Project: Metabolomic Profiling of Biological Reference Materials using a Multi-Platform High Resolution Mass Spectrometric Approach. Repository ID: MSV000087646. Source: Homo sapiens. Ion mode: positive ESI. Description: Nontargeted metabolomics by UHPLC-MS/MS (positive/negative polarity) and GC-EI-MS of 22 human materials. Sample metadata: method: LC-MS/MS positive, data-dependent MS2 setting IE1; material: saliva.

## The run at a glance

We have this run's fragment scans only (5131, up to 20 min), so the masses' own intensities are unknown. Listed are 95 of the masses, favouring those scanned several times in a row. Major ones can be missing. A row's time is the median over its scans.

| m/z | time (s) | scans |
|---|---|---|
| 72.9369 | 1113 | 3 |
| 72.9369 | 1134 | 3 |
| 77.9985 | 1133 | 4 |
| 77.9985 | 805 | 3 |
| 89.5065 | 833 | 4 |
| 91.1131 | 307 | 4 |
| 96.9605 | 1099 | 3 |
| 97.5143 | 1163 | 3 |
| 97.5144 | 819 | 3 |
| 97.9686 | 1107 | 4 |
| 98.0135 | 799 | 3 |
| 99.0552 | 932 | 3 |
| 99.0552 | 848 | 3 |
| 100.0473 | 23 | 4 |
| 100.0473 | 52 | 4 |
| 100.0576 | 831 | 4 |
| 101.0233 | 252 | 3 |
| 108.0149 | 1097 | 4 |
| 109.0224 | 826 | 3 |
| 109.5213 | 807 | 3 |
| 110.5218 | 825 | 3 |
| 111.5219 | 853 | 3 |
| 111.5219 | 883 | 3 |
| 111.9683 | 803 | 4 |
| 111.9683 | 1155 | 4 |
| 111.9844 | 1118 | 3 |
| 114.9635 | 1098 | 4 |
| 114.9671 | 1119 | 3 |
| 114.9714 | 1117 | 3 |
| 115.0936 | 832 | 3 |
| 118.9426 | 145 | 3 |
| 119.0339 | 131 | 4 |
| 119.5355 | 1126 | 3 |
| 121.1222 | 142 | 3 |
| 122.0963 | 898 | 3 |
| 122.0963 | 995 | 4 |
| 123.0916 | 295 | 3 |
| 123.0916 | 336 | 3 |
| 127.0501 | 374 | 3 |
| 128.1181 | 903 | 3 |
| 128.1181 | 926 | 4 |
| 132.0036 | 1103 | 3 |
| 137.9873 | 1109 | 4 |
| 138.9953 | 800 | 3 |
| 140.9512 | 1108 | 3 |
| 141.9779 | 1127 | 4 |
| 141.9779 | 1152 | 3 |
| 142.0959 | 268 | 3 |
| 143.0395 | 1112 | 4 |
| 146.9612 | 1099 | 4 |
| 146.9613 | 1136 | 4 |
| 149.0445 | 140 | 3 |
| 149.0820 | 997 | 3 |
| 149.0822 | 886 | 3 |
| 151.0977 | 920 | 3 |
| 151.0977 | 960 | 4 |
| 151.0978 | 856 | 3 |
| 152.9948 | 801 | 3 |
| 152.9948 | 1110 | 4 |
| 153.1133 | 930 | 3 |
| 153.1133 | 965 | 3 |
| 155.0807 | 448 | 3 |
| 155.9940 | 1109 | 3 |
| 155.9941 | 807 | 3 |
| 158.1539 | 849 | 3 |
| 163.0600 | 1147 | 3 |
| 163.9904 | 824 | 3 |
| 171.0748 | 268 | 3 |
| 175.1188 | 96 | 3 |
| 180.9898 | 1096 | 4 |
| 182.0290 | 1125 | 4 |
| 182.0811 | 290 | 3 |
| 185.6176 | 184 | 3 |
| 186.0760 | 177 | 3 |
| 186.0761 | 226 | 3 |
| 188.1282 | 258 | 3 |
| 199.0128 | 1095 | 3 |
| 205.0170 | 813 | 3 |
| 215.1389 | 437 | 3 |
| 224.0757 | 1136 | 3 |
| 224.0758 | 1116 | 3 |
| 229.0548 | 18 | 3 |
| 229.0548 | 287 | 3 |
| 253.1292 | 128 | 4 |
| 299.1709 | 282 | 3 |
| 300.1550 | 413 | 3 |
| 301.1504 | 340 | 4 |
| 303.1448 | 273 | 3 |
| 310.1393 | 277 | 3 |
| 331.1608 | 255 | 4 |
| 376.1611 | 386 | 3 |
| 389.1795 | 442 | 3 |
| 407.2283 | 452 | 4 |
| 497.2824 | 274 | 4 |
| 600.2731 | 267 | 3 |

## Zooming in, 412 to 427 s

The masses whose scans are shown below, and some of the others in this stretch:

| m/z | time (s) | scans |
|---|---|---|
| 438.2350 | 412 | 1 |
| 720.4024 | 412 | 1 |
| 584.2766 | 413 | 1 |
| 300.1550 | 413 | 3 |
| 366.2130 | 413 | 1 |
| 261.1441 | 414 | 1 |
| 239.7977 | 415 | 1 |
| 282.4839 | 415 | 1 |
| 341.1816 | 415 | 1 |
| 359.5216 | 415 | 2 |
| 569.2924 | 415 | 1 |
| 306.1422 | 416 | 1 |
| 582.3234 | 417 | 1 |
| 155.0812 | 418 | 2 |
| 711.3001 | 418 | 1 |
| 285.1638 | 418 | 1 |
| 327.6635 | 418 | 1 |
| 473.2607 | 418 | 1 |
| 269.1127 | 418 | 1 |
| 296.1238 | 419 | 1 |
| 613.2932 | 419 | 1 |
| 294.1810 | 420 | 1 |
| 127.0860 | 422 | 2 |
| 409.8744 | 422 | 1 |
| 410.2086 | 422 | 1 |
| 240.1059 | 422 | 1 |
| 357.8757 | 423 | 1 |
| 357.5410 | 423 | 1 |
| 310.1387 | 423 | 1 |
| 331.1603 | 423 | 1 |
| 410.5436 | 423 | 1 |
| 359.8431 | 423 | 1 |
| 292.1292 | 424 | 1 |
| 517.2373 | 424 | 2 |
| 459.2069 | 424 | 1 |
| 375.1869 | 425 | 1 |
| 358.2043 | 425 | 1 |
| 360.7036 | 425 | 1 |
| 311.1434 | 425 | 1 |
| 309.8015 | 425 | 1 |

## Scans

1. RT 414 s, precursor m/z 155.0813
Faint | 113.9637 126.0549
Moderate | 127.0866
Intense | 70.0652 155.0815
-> [M+H]+ of C7H10N2O2; a weak lead is Cyclo-prolylglycine, O=C1NCC(=O)N2CCCC12 or something close to it. Confidence 0.54.
Assigned peaks: m/z 70.0652 C4H8N+ | m/z 126.0549 C6H8NO2+ | m/z 127.0866 C6H11N2O+ | m/z 155.0815 C7H11N2O2+ (precursor)

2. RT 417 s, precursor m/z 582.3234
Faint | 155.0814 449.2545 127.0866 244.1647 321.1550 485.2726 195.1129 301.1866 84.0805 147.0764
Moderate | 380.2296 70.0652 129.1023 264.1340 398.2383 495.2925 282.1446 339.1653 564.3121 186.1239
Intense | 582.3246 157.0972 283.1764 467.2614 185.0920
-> C26H44N7O8+; most likely C26H43N7O8 as [M+H]+. No structure assigned. Confidence 1.00.
Chance of each structure for C26H43N7O8 [M+H]+: NCCCCC(NC(=O)CNC(=O)C1CCCN1C(=O)C1CCCN1C(=O)C(N)CO)C(=O)N1CCCC1C(=O)O (in silico) 15% | something else 85%
Assigned peaks: m/z 70.0652 C4H8N+ | m/z 84.0805 C5H10N+ | m/z 127.0866 C6H11N2O+ | m/z 129.1023 C6H13N2O+ | m/z 147.0764 C5H11N2O3+ | m/z 155.0814 C7H11N2O2+ | m/z 157.0972 C7H13N2O2+ | m/z 185.0920 C8H13N2O3+ | m/z 186.1239 C8H16N3O2+ | m/z 195.1129 C10H15N2O2+ | m/z 244.1647 C11H22N3O3+ | m/z 264.1340 C13H18N3O3+ | m/z 282.1446 C13H20N3O4+ | m/z 283.1764 C13H23N4O3+ | m/z 301.1866 C13H25N4O4+ | m/z 339.1653 C15H23N4O5+ | m/z 380.2296 C18H30N5O4+ | m/z 398.2383 C18H32N5O5+ | m/z 467.2614 C21H35N6O6+ | m/z 485.2726 C21H37N6O7+ | m/z 495.2925 C23H39N6O6+ | m/z 564.3121 C26H42N7O7+ | m/z 582.3246 C26H44N7O8+ (precursor)

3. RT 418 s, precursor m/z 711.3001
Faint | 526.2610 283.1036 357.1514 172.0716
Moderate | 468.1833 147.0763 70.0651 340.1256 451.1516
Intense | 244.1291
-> Low-mass fragments fit 147.0763 C5H11N2O3+, 70.0651 C4H8N+. No confident formula. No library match.

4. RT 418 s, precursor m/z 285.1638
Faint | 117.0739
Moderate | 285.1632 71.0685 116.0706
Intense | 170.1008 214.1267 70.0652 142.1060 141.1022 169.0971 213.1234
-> Tentative composition C13H22N3O4+. The selected precursor is its M+1 isotope peak.

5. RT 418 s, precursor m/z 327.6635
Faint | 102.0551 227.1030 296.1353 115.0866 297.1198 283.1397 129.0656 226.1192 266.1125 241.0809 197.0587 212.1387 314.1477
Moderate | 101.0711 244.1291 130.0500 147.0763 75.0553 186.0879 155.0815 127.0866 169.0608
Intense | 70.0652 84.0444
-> Low-mass fragments fit 127.0866 C6H11N2O+, 115.0866 C5H11N2O+, 102.0551 C4H8NO2+, 101.0711 C4H9N2O+, 84.0444 C4H6NO+, 75.0553 C2H7N2O+, 70.0652 C4H8N+. Often a marker: 84.0444 (glutamate or glutamine fragment), 70.0652 (proline immonium); isomers are possible. No confident formula. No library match.

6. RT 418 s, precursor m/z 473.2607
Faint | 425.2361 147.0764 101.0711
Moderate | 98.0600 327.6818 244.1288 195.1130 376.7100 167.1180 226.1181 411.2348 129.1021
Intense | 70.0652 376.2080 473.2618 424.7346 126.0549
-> Low-mass fragments fit 167.1180 C9H15N2O+, 147.0764 C5H11N2O3+, 129.1021 C6H13N2O+, 126.0549 C6H8NO2+, 98.0600 C5H8NO+, 70.0652 C4H8N+. Often a marker: 70.0652 (proline immonium); isomers are possible. No confident formula. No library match.

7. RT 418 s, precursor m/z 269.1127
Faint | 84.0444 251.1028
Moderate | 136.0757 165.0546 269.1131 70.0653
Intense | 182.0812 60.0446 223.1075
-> C12H16N2O5, seen as [M+H]+. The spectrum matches Ser-Tyr, NC(CO)C(=O)NC(Cc1ccc(O)cc1)C(=O)O (MSI level 2).
Assigned peaks: m/z 60.0446 C2H6NO+ | m/z 136.0757 C8H10NO+ tyrosine immonium | m/z 165.0546 C9H9O3+ (*C(Cc1ccc(O)cc1)C(=O)O) | m/z 182.0812 C9H12NO3+ (*NC(Cc1ccc(O)cc1)C(=O)O) | m/z 223.1075 C11H15N2O3+ | m/z 251.1028 C12H15N2O4+ | m/z 269.1131 C12H17N2O5+ (precursor)

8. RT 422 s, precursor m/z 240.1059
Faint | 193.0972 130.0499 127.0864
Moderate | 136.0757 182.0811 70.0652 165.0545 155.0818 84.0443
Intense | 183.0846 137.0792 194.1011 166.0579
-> The ion is C11H15N2O4+. The selected precursor is its M+1 isotope peak.

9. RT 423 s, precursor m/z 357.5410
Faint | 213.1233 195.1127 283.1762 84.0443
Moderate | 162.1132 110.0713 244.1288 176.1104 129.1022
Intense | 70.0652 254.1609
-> Low-mass fragments fit 129.1022 C6H13N2O+, 110.0713 C5H8N3+, 70.0652 C4H8N+. Often a marker: 110.0713 (histidine immonium), 70.0652 (proline immonium); isomers are possible. No confident formula. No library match.

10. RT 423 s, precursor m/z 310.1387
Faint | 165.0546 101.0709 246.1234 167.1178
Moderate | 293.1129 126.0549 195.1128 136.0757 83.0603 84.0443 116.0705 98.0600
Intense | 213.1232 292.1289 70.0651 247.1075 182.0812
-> [M+H]+ of C14H19N3O5; a weak lead is Gln-Tyr, NC(=O)CCC(N)C(=O)NC(Cc1ccc(O)cc1)C(=O)O or something close to it. Confidence 0.52.
Assigned peaks: m/z 70.0651 C4H8N+ | m/z 83.0603 C4H7N2+ | m/z 84.0443 C4H6NO+ | m/z 98.0600 C5H8NO+ | m/z 101.0709 C4H9N2O+ | m/z 116.0705 C5H10NO2+ | m/z 126.0549 C6H8NO2+ | m/z 136.0757 C8H10NO+ | m/z 165.0546 C9H9O3+ | m/z 167.1178 C9H15N2O+ | m/z 182.0812 C9H12NO3+ | m/z 195.1128 C10H15N2O2+ | m/z 213.1232 C10H17N2O3+ | m/z 246.1234 C13H16N3O2+ | m/z 247.1075 C13H15N2O3+ | m/z 292.1289 C14H18N3O4+ | m/z 293.1129 C14H17N2O5+

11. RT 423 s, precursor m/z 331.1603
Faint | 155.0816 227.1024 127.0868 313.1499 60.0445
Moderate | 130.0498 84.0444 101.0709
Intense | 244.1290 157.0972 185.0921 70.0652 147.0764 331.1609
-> C13H23N4O6+; most likely C13H22N4O6 as [M+H]+. No structure assigned. Confidence 0.99.
Chance of each structure for C13H22N4O6 [M+H]+: Ser-Pro-Gln, NC(=O)CCC(NC(=O)C1CCCN1C(=O)C(N)CO)C(=O)O 49% | something else 51%
Assigned peaks: m/z 60.0445 C2H6NO+ | m/z 70.0652 C4H8N+ | m/z 84.0444 C4H6NO+ | m/z 101.0709 C4H9N2O+ | m/z 127.0868 C6H11N2O+ | m/z 130.0498 C5H8NO3+ | m/z 147.0764 C5H11N2O3+ | m/z 155.0816 C7H11N2O2+ | m/z 157.0972 C7H13N2O2+ | m/z 185.0921 C8H13N2O3+ | m/z 227.1024 C10H15N2O4+ | m/z 244.1290 C10H18N3O4+ | m/z 313.1499 C13H21N4O5+ | m/z 331.1609 C13H23N4O6+ (precursor)

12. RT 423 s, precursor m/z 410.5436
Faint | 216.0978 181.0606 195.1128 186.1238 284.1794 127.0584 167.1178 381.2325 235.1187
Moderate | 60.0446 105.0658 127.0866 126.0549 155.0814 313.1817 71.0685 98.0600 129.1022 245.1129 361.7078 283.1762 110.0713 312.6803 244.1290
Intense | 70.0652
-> Low-mass fragments fit 155.0814 C7H11N2O2+, 129.1022 C6H13N2O+, 127.0866 C6H11N2O+, 126.0549 C6H8NO2+, 110.0713 C5H8N3+, 105.0658 C3H9N2O2+, 98.0600 C5H8NO+, 70.0652 C4H8N+, 60.0446 C2H6NO+. Often a marker: 70.0652 (proline immonium); isomers are possible. No confident formula. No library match.

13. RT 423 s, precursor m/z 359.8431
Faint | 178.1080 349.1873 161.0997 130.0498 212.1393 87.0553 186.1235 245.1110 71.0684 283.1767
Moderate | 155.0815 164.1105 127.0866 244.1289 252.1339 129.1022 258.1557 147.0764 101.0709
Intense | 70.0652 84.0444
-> Low-mass fragments fit 155.0815 C7H11N2O2+, 147.0764 C5H11N2O3+, 129.1022 C6H13N2O+, 127.0866 C6H11N2O+, 101.0709 C4H9N2O+, 84.0444 C4H6NO+, 70.0652 C4H8N+. Often a marker: 84.0444 (glutamate or glutamine fragment), 70.0652 (proline immonium); isomers are possible. No confident formula. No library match.

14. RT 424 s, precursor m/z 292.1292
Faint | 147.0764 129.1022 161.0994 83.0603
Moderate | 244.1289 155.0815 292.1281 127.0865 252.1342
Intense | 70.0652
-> Elutes with scan 10, and the two masses fit one molecule, C14H19N3O5, as [M+H]+ there and [M+H-H2O]+ here. The ion is then C14H18N3O4+.
Assigned peaks: m/z 70.0652 C4H8N+ | m/z 83.0603 C4H7N2+ | m/z 127.0865 C6H11N2O+ | m/z 129.1022 C6H13N2O+ | m/z 147.0764 C5H11N2O3+ | m/z 155.0815 C7H11N2O2+ | m/z 292.1281 C14H18N3O4+ (precursor)

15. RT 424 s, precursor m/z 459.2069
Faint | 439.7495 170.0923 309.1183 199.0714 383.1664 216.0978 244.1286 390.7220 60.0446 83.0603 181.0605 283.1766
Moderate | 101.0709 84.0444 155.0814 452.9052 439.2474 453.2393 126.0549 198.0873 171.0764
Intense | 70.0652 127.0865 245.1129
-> Low-mass fragments fit 171.0764 C7H11N2O3+, 170.0923 C7H12N3O2+, 155.0814 C7H11N2O2+, 127.0865 C6H11N2O+, 126.0549 C6H8NO2+, 101.0709 C4H9N2O+, 84.0444 C4H6NO+, 70.0652 C4H8N+. Often a marker: 84.0444 (glutamate or glutamine fragment), 70.0652 (proline immonium); isomers are possible. No confident formula. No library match.

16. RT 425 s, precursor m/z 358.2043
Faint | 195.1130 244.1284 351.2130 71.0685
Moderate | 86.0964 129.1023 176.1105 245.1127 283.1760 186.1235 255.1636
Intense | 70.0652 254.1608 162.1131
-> Low-mass fragments fit 129.1023 C6H13N2O+, 86.0964 C5H12N+, 70.0652 C4H8N+. Often a marker: 86.0964 (leucine or isoleucine immonium), 70.0652 (proline immonium); isomers are possible. No confident formula. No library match.

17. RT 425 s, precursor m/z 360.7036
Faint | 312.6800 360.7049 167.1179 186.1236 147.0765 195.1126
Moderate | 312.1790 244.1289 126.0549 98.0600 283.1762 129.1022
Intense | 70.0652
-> Low-mass fragments fit 129.1022 C6H13N2O+, 126.0549 C6H8NO2+, 98.0600 C5H8NO+, 70.0652 C4H8N+. Often a marker: 70.0652 (proline immonium); isomers are possible. No confident formula. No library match.

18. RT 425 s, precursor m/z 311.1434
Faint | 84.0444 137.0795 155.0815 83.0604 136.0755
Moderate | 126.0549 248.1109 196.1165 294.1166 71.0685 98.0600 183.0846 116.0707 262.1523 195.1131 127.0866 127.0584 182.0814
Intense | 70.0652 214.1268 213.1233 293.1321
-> Losses from the precursor: NH3 to 294.1166, H2O to 293.1321. Low-mass fragments fit 155.0815 C7H11N2O2+, 127.0866 C6H11N2O+, 126.0549 C6H8NO2+, 116.0707 C5H10NO2+, 98.0600 C5H8NO+, 84.0444 C4H6NO+, 70.0652 C4H8N+. Often a marker: 70.0652 (proline immonium); isomers are possible. Tentative formulas, best first: C10H20N6NaO4+ 0.16. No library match.

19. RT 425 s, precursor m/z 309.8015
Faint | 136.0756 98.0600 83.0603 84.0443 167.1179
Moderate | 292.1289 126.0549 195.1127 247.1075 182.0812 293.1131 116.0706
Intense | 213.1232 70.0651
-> Low-mass fragments fit 98.0600 C5H8NO+, 84.0443 C4H6NO+, 83.0603 C4H7N2+, 70.0651 C4H8N+. Often a marker: 70.0651 (proline immonium); isomers are possible. No confident formula. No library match.

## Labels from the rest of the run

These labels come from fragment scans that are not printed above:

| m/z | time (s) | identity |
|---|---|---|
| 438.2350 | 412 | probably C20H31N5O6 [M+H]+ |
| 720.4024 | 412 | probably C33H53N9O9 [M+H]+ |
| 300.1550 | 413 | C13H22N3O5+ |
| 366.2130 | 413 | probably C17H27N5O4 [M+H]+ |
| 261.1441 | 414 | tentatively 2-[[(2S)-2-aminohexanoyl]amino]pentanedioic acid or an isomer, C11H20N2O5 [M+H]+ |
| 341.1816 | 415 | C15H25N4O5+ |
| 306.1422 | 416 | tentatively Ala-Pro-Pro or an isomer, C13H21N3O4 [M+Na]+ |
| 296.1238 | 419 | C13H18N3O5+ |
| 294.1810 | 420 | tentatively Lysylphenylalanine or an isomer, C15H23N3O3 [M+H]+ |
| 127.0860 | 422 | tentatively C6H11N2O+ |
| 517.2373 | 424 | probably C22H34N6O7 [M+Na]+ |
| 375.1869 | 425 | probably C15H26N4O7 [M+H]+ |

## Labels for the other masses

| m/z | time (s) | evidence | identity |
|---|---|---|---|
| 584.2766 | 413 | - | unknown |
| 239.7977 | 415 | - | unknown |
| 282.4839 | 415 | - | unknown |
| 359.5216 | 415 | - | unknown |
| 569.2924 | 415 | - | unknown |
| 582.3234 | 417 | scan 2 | probably C26H43N7O8 [M+H]+ |
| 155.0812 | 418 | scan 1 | tentatively Cyclo-prolylglycine or an isomer, C7H10N2O2 [M+H]+ |
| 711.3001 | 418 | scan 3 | unknown |
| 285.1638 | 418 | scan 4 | perhaps an isotope peak of C13H22N3O4+ |
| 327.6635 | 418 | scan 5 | unknown |
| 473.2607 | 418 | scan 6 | unknown |
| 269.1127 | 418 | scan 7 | putatively Ser-Tyr, C12H16N2O5 [M+H]+ |
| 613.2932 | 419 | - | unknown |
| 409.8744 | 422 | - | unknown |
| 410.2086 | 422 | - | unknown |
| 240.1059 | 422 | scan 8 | perhaps an isotope peak of C11H15N2O4+ |
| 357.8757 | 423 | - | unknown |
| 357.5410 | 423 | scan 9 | unknown |
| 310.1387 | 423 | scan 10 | tentatively Gln-Tyr or an isomer, C14H19N3O5 [M+H]+ |
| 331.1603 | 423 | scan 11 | probably C13H22N4O6 [M+H]+ |
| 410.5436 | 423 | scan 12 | unknown |
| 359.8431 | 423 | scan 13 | unknown |
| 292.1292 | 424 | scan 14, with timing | probably [M+H-H2O]+ of the molecule that gives 310.1387 (tentatively Gln-Tyr or an isomer) |
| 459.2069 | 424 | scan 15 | unknown |
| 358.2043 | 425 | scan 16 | unknown |
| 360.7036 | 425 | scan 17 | unknown |
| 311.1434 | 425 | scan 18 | unknown |
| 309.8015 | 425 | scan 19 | unknown |

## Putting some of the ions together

- At 423 s, 2 masses probably come from one molecule, tentatively Gln-Tyr or an isomer (C14H19N3O5): 310.1387 [M+H]+ and 292.1292 [M+H-H2O]+.